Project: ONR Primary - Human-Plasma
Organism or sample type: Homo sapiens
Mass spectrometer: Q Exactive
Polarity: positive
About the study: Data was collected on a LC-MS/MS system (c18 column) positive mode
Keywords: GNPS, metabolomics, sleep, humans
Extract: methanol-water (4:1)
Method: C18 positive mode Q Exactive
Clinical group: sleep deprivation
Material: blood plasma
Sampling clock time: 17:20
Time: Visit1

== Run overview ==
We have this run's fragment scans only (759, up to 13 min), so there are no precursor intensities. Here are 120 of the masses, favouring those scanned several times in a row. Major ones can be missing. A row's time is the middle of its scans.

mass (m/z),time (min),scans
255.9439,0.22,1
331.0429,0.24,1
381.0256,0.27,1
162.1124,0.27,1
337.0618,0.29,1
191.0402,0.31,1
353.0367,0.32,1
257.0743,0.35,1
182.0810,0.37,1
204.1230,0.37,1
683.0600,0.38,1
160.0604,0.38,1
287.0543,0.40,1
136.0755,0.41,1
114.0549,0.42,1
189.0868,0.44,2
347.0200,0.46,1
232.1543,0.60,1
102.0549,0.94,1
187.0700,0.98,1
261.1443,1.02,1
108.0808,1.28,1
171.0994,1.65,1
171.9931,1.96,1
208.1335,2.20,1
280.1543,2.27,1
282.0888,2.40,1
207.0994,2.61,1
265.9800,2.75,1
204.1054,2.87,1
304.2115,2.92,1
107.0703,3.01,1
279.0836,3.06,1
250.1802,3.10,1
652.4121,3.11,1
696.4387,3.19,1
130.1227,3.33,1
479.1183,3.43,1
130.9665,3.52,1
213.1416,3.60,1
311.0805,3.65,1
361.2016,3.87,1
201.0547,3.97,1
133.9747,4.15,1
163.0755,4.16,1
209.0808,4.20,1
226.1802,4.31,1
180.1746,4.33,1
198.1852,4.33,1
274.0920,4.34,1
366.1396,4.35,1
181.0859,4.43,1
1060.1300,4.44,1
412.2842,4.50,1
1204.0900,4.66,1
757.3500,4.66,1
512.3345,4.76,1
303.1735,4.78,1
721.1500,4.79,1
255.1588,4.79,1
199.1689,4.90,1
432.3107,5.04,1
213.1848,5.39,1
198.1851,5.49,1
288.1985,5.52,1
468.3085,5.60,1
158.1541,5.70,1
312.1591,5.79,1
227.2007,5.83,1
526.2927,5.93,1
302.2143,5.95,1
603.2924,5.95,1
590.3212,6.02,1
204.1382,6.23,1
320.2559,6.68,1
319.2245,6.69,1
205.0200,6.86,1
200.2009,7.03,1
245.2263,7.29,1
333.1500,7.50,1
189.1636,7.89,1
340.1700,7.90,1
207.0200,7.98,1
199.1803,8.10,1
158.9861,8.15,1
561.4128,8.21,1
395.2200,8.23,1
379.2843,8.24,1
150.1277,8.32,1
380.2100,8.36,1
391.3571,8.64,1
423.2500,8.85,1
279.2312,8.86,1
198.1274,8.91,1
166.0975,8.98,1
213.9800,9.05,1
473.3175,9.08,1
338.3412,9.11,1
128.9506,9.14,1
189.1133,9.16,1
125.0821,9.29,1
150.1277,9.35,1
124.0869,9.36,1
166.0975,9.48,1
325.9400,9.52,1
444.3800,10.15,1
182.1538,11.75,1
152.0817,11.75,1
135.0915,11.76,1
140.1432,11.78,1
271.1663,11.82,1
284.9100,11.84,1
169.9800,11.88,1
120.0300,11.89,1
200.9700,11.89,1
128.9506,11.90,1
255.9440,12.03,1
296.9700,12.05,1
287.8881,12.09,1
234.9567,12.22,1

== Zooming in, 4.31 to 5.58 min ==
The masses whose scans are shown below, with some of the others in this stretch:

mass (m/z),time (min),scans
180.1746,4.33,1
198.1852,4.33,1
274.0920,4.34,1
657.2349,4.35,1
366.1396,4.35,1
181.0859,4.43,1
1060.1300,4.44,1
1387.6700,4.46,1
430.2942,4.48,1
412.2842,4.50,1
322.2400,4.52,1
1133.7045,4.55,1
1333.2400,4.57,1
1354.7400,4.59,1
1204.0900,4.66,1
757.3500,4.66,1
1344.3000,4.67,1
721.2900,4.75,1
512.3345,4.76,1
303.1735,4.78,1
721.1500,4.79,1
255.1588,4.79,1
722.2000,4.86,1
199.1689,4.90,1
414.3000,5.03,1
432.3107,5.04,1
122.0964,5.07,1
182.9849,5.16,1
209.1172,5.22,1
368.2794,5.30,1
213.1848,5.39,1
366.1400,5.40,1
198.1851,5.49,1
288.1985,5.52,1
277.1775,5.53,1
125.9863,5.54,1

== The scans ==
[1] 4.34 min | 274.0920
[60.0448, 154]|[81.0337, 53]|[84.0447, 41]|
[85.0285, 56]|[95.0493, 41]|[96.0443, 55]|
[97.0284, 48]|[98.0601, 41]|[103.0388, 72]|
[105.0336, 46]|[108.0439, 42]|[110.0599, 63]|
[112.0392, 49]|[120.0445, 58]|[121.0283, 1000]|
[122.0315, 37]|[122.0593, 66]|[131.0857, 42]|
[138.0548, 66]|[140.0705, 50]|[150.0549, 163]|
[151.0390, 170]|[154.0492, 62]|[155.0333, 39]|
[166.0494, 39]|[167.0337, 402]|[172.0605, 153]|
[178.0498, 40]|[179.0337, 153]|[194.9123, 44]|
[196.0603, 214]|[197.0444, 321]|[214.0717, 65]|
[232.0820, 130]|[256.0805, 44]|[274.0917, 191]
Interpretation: Composition C11H16NO7+; not identified further. (p = 1.00). Class: Organooxygen compounds.
Annotated peaks:
  60.0448 = C2H6NO+
  81.0337 = C5H5O+
  84.0447 = C4H6NO+
  85.0285 = C4H5O2+
  95.0493 = C6H7O+
  96.0443 = C5H6NO+
  97.0284 = C5H5O2+
  98.0601 = C5H8NO+
  103.0388 = C4H7O3+
  105.0336 = C7H5O+
  108.0439 = C6H6NO+
  110.0599 = C6H8NO+
  112.0392 = C5H6NO2+
  120.0445 = C7H6NO+
  121.0283 = C7H5O2+
  122.0593 = C7H8NO+
  131.0857 = C10H11+
  138.0548 = C7H8NO2+
  140.0705 = C7H10NO2+
  150.0549 = C8H8NO2+
  151.0390 = C8H7O3+
  154.0492 = C7H8NO3+
  167.0337 = C8H7O4+
  172.0605 = C7H10NO4+
  179.0337 = C9H7O4+
  196.0603 = C9H10NO4+ loss of C2H6O3
  197.0444 = C9H9O5+ loss of C2H7NO2
  214.0717 = C9H12NO5+ loss of C2H4O2
  232.0820 = C9H14NO6+ loss of C2H2O
  256.0805 = C11H14NO6+ loss of H2O
  274.0917 = C11H16NO7+ (precursor)

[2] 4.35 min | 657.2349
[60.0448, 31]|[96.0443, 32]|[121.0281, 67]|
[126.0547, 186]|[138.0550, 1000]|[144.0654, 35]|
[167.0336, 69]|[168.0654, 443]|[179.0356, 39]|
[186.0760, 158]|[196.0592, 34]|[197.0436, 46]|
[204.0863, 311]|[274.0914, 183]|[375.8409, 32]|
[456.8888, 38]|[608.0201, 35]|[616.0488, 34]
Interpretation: Ion C25H41N2O18+, likely [M+H-H2O]+ of C25H42N2O19; structure open. (p = 0.99). Class: Organooxygen compounds.
Possible structures for C25H42N2O19 [M+H-H2O]+ (probability):
  Adgggg, CC(=O)NC1C(O)CC(OC2C(O)C(CO)OC(OC3C(O)C(CO)OC(O)C3NC(C)=O)C2O)(C(=O)O)OC1C(O)C(O)CO (10%)
  beta-Galp-(1->3)-[beta-Neup5Ac-(2->6)]-GalpNAc, CC(=O)NC1C(O)CC(OCC2OC(O)C(NC(C)=O)C(OC3OC(CO)C(O)C(O)C3O)C2O)(C(=O)O)OC1C(O)C(O)CO (9%)
  3'-SLN, CC(=O)NC1C(O)OC(CO)C(OC2OC(CO)C(O)C(OC3(C(=O)O)CC(O)C(NC(C)=O)C(C(O)C(O)CO)O3)C2O)C1O (8%)
  CC(=O)NC1C(O)OC(COC2(C(=O)O)CC(O)C(NC(C)=O)C(C(O)C(O)CO)O2)C(OC2OC(CO)C(O)C(O)C2O)C1O (7%)
  not listed (66%)
Annotated peaks:
  121.0281 = C7H5O2+
  126.0547 = C6H8NO2+
  138.0550 = C7H8NO2+
  167.0336 = C8H7O4+
  168.0654 = C8H10NO3+
  186.0760 = C8H12NO4+
  197.0436 = C9H9O5+
  204.0863 = C8H14NO5+
  274.0914 = C11H16NO7+

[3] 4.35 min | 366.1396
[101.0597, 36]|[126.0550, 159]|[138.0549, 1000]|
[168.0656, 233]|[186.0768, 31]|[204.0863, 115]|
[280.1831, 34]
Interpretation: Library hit: Gal.beta.1-4GlcNAc; C14H25NO11; [M+H-H2O]+; C1(O)C(NC(C)=O)C(O)OC(CO)C1OC1OC(CO)C(O)C(O)C1O. No standard was run, so an isomer is possible. Belongs to Organic oxygen compounds > Organooxygen compounds.
Annotated peaks:
  126.0550 = C6H8NO2+
  138.0549 = C7H8NO2+
  168.0656 = C8H10NO3+
  186.0768 = C8H12NO4+
  204.0863 = C8H14NO5+

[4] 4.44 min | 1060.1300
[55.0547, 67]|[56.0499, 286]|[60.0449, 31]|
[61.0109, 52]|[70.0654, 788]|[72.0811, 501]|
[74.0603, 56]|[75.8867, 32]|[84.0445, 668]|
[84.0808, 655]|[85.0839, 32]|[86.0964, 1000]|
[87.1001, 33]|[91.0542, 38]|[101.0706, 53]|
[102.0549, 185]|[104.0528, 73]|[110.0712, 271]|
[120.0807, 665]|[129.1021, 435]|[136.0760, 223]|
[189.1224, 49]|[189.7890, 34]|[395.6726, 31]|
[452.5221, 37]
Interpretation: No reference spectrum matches. Formula: undetermined. By mass alone: 136.0760 C8H10NO+, 129.1021 C6H13N2O+, 120.0807 C8H10N+, 110.0712 C5H8N3+, 102.0549 C4H8NO2+, 101.0706 C4H9N2O+, 86.0964 C5H12N+, 84.0808 C5H10N+, 84.0445 C4H6NO+, 74.0603 C3H8NO+, 72.0811 C4H10N+, 70.0654 C4H8N+, 56.0499 C3H6N+, 55.0547 C4H7+.

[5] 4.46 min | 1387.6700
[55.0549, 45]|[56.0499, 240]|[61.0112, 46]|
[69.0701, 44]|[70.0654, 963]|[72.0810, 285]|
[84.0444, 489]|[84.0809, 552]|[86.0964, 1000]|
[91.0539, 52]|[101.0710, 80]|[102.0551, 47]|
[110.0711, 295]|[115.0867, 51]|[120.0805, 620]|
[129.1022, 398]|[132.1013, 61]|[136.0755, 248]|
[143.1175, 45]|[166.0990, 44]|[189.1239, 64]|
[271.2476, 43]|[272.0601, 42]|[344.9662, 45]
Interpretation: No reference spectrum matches. Formula: undetermined. By mass alone: 136.0755 C8H10NO+, 129.1022 C6H13N2O+, 120.0805 C8H10N+, 115.0867 C5H11N2O+, 110.0711 C5H8N3+, 101.0710 C4H9N2O+, 91.0539 C7H7+, 86.0964 C5H12N+, 84.0809 C5H10N+, 84.0444 C4H6NO+, 72.0810 C4H10N+, 70.0654 C4H8N+, 56.0499 C3H6N+.

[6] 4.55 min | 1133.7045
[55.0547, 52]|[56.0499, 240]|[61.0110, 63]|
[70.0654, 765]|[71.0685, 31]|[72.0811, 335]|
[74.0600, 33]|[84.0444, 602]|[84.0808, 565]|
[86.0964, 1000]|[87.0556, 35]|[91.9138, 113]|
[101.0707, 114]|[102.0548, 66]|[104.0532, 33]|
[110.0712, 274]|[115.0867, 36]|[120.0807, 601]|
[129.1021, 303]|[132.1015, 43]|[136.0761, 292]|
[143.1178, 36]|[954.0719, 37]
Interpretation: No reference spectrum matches. Formula: undetermined. By mass alone: 136.0761 C8H10NO+, 129.1021 C6H13N2O+, 120.0807 C8H10N+, 110.0712 C5H8N3+, 102.0548 C4H8NO2+, 101.0707 C4H9N2O+, 86.0964 C5H12N+, 84.0808 C5H10N+, 84.0444 C4H6NO+, 72.0811 C4H10N+, 70.0654 C4H8N+, 56.0499 C3H6N+, 55.0547 C4H7+.

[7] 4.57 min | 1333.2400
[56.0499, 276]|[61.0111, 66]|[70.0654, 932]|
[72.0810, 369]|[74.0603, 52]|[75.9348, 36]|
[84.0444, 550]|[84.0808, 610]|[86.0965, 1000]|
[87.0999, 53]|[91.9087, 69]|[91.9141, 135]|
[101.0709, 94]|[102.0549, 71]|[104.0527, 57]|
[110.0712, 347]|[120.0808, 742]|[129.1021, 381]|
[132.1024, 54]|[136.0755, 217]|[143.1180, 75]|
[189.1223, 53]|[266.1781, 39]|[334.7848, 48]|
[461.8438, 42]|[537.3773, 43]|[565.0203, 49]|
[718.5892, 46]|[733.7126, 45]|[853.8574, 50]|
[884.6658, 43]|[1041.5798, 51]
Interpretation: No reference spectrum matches. Formula: undetermined. By mass alone: 143.1180 C7H15N2O+, 136.0755 C8H10NO+, 132.1024 C6H14NO2+, 129.1021 C6H13N2O+, 120.0808 C8H10N+, 110.0712 C5H8N3+, 102.0549 C4H8NO2+, 101.0709 C4H9N2O+, 86.0965 C5H12N+, 84.0808 C5H10N+, 84.0444 C4H6NO+, 74.0603 C3H8NO+, 72.0810 C4H10N+, 70.0654 C4H8N+, 56.0499 C3H6N+.

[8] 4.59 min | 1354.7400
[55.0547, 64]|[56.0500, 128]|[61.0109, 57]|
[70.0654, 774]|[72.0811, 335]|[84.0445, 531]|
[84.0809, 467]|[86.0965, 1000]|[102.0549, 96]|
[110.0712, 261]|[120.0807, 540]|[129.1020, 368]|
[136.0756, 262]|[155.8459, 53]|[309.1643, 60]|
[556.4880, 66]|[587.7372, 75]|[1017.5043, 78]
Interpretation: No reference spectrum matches. Formula: undetermined. By mass alone: 136.0756 C8H10NO+, 129.1020 C6H13N2O+, 120.0807 C8H10N+, 110.0712 C5H8N3+, 102.0549 C4H8NO2+, 86.0965 C5H12N+, 84.0809 C5H10N+, 84.0445 C4H6NO+, 72.0811 C4H10N+, 70.0654 C4H8N+, 56.0500 C3H6N+, 55.0547 C4H7+.

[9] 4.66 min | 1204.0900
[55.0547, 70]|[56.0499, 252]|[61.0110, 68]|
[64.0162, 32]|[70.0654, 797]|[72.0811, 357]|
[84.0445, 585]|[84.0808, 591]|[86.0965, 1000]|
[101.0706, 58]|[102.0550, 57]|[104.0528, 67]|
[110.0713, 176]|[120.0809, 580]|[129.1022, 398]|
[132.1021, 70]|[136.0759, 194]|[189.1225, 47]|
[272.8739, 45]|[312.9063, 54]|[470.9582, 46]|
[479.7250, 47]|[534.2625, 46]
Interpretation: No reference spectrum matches. Formula: undetermined. By mass alone: 136.0759 C8H10NO+, 132.1021 C6H14NO2+, 129.1022 C6H13N2O+, 120.0809 C8H10N+, 110.0713 C5H8N3+, 102.0550 C4H8NO2+, 101.0706 C4H9N2O+, 86.0965 C5H12N+, 84.0808 C5H10N+, 84.0445 C4H6NO+, 72.0811 C4H10N+, 70.0654 C4H8N+, 56.0499 C3H6N+, 55.0547 C4H7+.

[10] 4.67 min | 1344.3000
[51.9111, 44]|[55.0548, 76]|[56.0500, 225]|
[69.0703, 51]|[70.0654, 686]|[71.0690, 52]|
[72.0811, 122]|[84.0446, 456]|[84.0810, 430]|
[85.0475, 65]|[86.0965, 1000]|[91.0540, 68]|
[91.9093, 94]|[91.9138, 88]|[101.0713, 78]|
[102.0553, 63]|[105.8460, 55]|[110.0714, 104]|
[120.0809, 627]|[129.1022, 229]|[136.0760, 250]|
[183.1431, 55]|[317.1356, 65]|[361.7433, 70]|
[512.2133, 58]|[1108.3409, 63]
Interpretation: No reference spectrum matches. Formula: undetermined. By mass alone: 136.0760 C8H10NO+, 129.1022 C6H13N2O+, 120.0809 C8H10N+, 110.0714 C5H8N3+, 102.0553 C4H8NO2+, 101.0713 C4H9N2O+, 91.0540 C7H7+, 86.0965 C5H12N+, 84.0810 C5H10N+, 84.0446 C4H6NO+, 72.0811 C4H10N+, 70.0654 C4H8N+, 69.0703 C5H9+, 56.0500 C3H6N+, 55.0548 C4H7+.

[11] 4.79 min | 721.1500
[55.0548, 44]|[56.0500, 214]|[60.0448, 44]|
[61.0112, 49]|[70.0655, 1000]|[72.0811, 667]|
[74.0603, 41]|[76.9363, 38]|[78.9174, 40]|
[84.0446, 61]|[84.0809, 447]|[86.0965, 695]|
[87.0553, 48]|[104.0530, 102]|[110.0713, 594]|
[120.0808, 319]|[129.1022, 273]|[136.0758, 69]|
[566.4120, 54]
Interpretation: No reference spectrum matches. Formula: undetermined. By mass alone: 136.0758 C8H10NO+, 129.1022 C6H13N2O+, 120.0808 C8H10N+, 110.0713 C5H8N3+, 86.0965 C5H12N+, 84.0809 C5H10N+, 84.0446 C4H6NO+, 72.0811 C4H10N+, 70.0655 C4H8N+, 56.0500 C3H6N+.

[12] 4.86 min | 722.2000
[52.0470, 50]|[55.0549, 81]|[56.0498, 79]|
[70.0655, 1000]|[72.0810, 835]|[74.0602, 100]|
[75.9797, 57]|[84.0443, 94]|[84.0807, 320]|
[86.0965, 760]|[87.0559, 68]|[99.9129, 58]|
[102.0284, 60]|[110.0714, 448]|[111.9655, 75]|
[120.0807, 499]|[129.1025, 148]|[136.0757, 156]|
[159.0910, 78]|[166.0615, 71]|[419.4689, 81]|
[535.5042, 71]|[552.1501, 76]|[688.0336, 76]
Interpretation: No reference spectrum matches. Formula: undetermined. By mass alone: 159.0910 C10H11N2+, 136.0757 C8H10NO+, 129.1025 C6H13N2O+, 120.0807 C8H10N+, 110.0714 C5H8N3+, 86.0965 C5H12N+, 84.0807 C5H10N+, 84.0443 C4H6NO+, 74.0602 C3H8NO+, 72.0810 C4H10N+, 70.0655 C4H8N+, 56.0498 C3H6N+.

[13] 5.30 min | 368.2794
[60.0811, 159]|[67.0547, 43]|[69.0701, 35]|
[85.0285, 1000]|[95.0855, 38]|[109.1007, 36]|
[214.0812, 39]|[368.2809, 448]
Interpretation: Composition C21H38NO4+; not identified further. (p = 0.99). Class: Fatty Acyls.
Annotated peaks:
  60.0811 = C3H10N+
  67.0547 = C5H7+
  85.0285 = C4H5O2+
  368.2809 = C21H38NO4+ (precursor)

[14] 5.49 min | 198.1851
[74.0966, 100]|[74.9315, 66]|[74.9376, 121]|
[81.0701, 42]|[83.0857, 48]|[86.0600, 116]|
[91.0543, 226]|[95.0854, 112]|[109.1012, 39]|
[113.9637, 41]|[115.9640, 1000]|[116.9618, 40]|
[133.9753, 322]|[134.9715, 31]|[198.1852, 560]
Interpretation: Composition C12H24NO+; not identified further. A better scan would help confirm this. Much of the strong signal is not assigned to this ion.

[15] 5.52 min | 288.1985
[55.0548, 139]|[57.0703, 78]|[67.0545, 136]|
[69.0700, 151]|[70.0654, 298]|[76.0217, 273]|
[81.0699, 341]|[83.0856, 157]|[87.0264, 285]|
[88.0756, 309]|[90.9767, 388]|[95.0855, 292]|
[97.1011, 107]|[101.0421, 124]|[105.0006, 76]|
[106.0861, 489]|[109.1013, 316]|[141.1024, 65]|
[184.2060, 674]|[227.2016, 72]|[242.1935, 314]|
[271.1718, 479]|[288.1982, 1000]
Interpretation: Ion C15H30NO2S+, likely [M+H]+ of C15H29NO2S; structure open. A better scan would help confirm this. (p = 0.73).
Possible structures for C15H29NO2S [M+H]+ (probability):
  2-undecyl-1,3-thiazolidine-4-carboxylic Acid, CCCCCCCCCCCC1NC(C(=O)O)CS1 (40%)
  not listed (60%)
Annotated peaks:
  55.0548 = C4H7+
  57.0703 = C4H9+
  67.0545 = C5H7+
  69.0700 = C5H9+
  70.0654 = C4H8N+
  76.0217 = C2H6NS+
  81.0699 = C6H9+
  83.0856 = C6H11+
  87.0264 = C4H7S+
  88.0756 = C4H10NO+
  95.0855 = C7H11+
  97.1011 = C7H13+
  101.0421 = C5H9S+
  105.0006 = C3H5O2S+
  106.0861 = C4H12NO2+
  109.1013 = C8H13+
  184.2060 = C12H26N+
  242.1935 = C14H28NS+ loss of CH2O2
  271.1718 = C15H27O2S+ loss of NH3
  288.1982 = C15H30NO2S+ (precursor)

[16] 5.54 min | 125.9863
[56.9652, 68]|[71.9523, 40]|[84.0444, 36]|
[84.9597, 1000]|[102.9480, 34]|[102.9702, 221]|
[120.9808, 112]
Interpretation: Probably not a sample metabolite as such: calcium adduct ion, CaC3H4NO2+. (p = 0.65)

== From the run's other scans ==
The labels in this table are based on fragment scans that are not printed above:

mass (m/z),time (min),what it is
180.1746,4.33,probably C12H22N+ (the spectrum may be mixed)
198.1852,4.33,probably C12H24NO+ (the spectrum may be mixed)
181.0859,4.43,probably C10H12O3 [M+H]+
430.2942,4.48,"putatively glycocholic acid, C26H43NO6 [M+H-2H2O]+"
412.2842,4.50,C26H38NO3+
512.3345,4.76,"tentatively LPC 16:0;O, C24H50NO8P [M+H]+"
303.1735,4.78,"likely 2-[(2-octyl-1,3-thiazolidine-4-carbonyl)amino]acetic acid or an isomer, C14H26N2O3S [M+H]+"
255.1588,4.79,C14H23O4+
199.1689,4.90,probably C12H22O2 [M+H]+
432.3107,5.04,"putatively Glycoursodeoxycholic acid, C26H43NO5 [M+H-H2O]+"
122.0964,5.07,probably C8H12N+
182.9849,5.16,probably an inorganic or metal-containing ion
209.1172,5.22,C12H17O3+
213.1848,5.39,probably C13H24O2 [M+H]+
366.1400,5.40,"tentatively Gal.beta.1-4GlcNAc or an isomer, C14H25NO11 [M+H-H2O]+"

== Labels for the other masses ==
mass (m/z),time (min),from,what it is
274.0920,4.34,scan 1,C11H16NO7+
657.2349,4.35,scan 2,probably C25H42N2O19 [M+H-H2O]+
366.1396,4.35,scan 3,"putatively Gal.beta.1-4GlcNAc or an isomer, C14H25NO11 [M+H-H2O]+"
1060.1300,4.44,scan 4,not assigned
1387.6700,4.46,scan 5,not assigned
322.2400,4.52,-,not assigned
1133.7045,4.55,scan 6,not assigned
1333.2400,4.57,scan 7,not assigned
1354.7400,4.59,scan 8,not assigned
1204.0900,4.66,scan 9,not assigned
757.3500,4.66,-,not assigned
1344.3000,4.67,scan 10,not assigned
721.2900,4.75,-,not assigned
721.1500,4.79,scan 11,not assigned
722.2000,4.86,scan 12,not assigned
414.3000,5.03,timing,probably [M+H-2H2O]+ of the molecule that gives 432.3107 (putatively Glycoursodeoxycholic acid)
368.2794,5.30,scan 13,C21H38NO4+
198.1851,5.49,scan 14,probably C12H24NO+ (the spectrum may be mixed)
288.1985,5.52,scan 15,probably C15H29NO2S [M+H]+
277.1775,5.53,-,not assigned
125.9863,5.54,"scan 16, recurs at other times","probably a calcium adduct ion (perhaps background, or a peak's tail)"

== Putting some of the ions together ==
- At 5.04 min, 2 masses probably come from one molecule, putatively Glycoursodeoxycholic acid (C26H43NO5): 432.3107 [M+H-H2O]+ and 414.3000 [M+H-2H2O]+.